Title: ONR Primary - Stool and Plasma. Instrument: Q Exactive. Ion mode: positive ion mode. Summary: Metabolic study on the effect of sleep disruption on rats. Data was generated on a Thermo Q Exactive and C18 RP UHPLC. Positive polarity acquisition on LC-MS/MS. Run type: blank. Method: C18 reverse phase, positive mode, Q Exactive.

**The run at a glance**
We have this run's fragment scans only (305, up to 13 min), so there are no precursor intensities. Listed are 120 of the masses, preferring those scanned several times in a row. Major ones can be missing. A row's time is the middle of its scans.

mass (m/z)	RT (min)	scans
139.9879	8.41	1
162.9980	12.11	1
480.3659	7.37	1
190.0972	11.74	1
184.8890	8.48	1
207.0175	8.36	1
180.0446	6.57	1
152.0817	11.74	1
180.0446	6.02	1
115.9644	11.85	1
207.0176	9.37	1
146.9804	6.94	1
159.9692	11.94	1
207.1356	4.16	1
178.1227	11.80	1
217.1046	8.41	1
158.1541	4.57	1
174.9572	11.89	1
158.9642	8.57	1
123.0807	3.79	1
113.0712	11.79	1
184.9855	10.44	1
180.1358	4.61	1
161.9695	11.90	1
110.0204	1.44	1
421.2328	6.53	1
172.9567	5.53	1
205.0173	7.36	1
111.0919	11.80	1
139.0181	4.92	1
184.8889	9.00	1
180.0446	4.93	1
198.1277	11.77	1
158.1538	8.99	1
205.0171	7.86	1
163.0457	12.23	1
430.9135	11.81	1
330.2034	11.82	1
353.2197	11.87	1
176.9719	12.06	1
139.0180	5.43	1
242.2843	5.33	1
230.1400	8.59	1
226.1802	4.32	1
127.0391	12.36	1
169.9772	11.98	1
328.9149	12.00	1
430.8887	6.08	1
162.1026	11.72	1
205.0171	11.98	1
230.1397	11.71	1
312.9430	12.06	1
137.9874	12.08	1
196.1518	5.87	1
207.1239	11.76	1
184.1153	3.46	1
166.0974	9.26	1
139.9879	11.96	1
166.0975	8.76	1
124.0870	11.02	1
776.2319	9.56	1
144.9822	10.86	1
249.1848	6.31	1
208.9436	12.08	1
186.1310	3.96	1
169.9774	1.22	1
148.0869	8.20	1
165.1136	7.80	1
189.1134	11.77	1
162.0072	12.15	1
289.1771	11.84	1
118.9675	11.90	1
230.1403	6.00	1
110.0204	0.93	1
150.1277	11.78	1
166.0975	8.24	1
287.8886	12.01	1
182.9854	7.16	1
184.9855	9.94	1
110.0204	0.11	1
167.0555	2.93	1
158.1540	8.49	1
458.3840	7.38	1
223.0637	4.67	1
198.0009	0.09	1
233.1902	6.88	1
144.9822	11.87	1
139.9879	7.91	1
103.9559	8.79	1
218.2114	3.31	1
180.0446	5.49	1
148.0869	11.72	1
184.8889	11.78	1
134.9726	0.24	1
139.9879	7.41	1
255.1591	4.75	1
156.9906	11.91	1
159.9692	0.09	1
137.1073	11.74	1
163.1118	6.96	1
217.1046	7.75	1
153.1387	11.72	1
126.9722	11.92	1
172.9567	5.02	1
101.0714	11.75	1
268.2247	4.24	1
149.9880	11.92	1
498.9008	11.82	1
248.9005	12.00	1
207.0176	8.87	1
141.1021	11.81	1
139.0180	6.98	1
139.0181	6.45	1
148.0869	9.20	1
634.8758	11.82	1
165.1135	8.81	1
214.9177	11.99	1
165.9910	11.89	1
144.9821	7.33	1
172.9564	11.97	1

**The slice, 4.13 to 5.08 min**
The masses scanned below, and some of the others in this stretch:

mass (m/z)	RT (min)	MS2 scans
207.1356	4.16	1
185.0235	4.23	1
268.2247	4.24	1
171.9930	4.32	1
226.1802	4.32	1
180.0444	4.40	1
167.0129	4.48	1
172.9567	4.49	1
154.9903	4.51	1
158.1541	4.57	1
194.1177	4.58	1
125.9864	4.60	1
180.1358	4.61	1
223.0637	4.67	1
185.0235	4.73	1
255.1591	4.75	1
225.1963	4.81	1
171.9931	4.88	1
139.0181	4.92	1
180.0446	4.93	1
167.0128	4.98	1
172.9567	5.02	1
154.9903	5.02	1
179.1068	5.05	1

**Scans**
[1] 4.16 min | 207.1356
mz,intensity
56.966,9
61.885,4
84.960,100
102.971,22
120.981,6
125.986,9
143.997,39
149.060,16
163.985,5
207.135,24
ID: Composition C11H20NaO2+; not identified further. Another ion of the same compound would help confirm this. Much of the strong signal is not assigned to this ion.

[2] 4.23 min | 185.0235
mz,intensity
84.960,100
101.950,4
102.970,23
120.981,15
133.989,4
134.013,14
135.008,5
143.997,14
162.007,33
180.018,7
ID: Likely calcium adduct ion: CaC5H9N2O3+.

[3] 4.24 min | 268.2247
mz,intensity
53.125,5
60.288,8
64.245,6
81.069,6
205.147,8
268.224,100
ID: Best ion formula, uncertain: C14H31NNaO2+. Another ion of the same compound would help confirm this.

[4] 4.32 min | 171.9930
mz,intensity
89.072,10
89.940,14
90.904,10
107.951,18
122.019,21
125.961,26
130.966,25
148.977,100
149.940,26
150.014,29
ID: Reads as inorganic or metal-containing ion.

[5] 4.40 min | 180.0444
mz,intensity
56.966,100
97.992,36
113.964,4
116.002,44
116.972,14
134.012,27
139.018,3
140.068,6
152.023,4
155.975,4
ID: Likely calcium adduct ion: CaC6H10N3O+.

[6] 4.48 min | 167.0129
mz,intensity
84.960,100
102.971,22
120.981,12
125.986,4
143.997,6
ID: Reads as inorganic or metal-containing ion.

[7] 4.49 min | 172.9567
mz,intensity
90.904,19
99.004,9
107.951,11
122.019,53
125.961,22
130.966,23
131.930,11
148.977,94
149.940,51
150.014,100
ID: Reads as inorganic or metal-containing ion.

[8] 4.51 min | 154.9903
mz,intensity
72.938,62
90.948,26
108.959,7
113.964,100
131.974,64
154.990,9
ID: Reads as inorganic or metal-containing ion.

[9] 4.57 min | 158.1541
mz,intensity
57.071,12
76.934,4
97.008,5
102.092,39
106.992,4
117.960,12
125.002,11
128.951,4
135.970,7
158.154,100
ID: C9H20NO+; most likely C9H19NO as [M+H]+. No structure assigned.
Peaks:
- 57.071 C4H9+ (C5H11NO lost)
- 102.092 C5H12NO+ (C4H8 lost)
- 158.154 C9H20NO+ (precursor)

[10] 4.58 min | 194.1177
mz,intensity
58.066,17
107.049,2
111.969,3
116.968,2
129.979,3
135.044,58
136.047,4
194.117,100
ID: Tentatively (4-carboxyphenyl)methyl-trimethylazanium, C[N+](C)(C)Cc1ccc(C(=O)O)cc1 (C11H16NO2, [M]+).
Peaks:
- 58.066 C3H8N+ (C8H8O2 lost)
- 107.049 C7H7O+ (C4H9NO lost)
- 135.044 C8H7O2+ (C3H9N lost)
- 194.117 C11H16NO2+ (precursor)
Candidates for C11H16NO2 [M]+, with the chance of each:
- 0.58 (4-carboxyphenyl)methyl-trimethylazanium, C[N+](C)(C)Cc1ccc(C(=O)O)cc1
- 0.06 (3-carboxyphenyl)methyl-trimethylazanium, C[N+](C)(C)Cc1cccc(C(=O)O)c1
- 0.36 other

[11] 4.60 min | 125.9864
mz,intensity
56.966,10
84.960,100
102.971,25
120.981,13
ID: Likely calcium adduct ion: CaC3H4NO2+.

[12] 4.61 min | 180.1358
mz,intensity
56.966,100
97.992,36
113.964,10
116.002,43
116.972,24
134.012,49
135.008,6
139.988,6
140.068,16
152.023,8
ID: Comes out with scan 9, and the two masses fit one molecule, C9H19NO, as [M+H]+ there and [M+Na]+ here. So this ion is probably C9H19NNaO+.

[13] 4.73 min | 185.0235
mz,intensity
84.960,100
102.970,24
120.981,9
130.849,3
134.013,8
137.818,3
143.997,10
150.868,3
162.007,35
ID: Likely calcium adduct ion: CaC5H9N2O3+.

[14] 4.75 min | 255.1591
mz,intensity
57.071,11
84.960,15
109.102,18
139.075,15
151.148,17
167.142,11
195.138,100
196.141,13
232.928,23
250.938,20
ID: C14H23O4+; most likely C14H22O4 as [M+H]+. No structure assigned.
Peaks:
- 57.071 C4H9+ (C10H14O4 lost)
- 109.102 C8H13+ (C6H10O4 lost)
- 139.075 C8H11O2+ (C6H12O2 lost)
- 151.148 C11H19+ (C3H4O4 lost)
- 195.138 C12H19O2+ (C2H4O2 lost)

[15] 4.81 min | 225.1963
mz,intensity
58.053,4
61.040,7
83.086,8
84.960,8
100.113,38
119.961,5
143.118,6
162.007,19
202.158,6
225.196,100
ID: [M+H]+ of C13H24N2O, probably Dicyclohexylurea, O=C(NC1CCCCC1)NC1CCCCC1. Class: Organic carbonic acids and derivatives.
Peaks:
- 83.086 C6H11+ (piece *C1CCCCC1)
- 100.113 C6H14N+ (piece *NC1CCCCC1)
- 143.118 C7H15N2O+ (piece *NC(=O)NC1CCCCC1)
- 225.196 C13H25N2O+ (precursor)
Candidates for C13H24N2O [M+H]+, with the chance of each:
- 0.88 Dicyclohexylurea, O=C(NC1CCCCC1)NC1CCCCC1
- 0.12 other

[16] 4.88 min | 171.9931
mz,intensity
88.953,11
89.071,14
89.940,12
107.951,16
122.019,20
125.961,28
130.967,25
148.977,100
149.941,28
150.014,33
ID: Reads as inorganic or metal-containing ion.

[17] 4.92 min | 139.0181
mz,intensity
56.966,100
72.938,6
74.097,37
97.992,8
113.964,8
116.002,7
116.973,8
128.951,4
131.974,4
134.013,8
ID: Reads as inorganic or metal-containing ion.

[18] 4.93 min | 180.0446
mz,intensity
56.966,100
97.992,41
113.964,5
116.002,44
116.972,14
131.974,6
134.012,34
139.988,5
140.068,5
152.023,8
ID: Likely calcium adduct ion: CaC6H10N3O+.

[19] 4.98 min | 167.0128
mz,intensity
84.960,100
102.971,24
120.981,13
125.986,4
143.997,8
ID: Reads as inorganic or metal-containing ion.

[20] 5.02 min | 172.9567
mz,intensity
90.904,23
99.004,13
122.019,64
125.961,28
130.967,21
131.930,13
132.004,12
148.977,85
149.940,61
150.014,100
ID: Reads as inorganic or metal-containing ion.

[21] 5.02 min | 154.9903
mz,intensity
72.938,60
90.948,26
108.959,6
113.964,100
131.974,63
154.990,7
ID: Reads as inorganic or metal-containing ion.

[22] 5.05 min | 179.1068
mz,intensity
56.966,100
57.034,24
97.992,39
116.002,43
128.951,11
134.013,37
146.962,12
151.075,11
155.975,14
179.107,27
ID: Best ion formula, uncertain: C11H15O2+. A better scan would help confirm this. Much of the strong signal is not assigned to this ion.

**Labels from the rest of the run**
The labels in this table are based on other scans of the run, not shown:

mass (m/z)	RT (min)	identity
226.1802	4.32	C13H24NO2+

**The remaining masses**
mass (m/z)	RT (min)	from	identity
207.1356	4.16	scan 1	probably C11H20NaO2+ (the spectrum may be mixed)
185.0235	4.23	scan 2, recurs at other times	probably a calcium adduct ion (perhaps background, or a peak's tail)
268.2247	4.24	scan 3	tentatively C14H31NNaO2+
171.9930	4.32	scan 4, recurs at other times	probably an inorganic or metal-containing ion (perhaps background, or a peak's tail)
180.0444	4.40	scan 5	probably a calcium adduct ion
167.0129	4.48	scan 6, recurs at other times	probably an inorganic or metal-containing ion (perhaps background, or a peak's tail)
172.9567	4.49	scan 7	probably an inorganic or metal-containing ion
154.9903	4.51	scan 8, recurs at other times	probably an inorganic or metal-containing ion (perhaps background, or a peak's tail)
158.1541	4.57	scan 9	probably C9H19NO [M+H]+
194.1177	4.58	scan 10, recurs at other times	tentatively (4-carboxyphenyl)methyl-trimethylazanium, C11H16NO2 [M]+, usually a lab contaminant (perhaps background, or a peak's tail)
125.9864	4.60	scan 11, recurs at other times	probably a calcium adduct ion (perhaps background, or a peak's tail)
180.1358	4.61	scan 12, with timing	probably [M+Na]+ of the molecule that gives 158.1541 (C9H19NO)
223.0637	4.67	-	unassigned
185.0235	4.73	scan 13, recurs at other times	probably a calcium adduct ion (perhaps background, or a peak's tail)
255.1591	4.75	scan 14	probably C14H22O4 [M+H]+
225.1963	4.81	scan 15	likely Dicyclohexylurea, C13H24N2O [M+H]+, usually a lab contaminant
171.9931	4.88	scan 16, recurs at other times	probably an inorganic or metal-containing ion (perhaps background, or a peak's tail)
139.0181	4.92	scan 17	probably an inorganic or metal-containing ion
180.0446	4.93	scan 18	probably a calcium adduct ion
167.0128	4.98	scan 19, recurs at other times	probably an inorganic or metal-containing ion (perhaps background, or a peak's tail)
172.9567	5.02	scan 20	probably an inorganic or metal-containing ion
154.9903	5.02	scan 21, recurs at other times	probably an inorganic or metal-containing ion (perhaps background, or a peak's tail)
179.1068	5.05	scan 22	tentatively C11H15O2+ (the spectrum may be mixed)

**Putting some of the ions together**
- At 4.57 min, 2 masses probably come from one molecule, C9H19NO: 158.1541 [M+H]+ and 180.1358 [M+Na]+.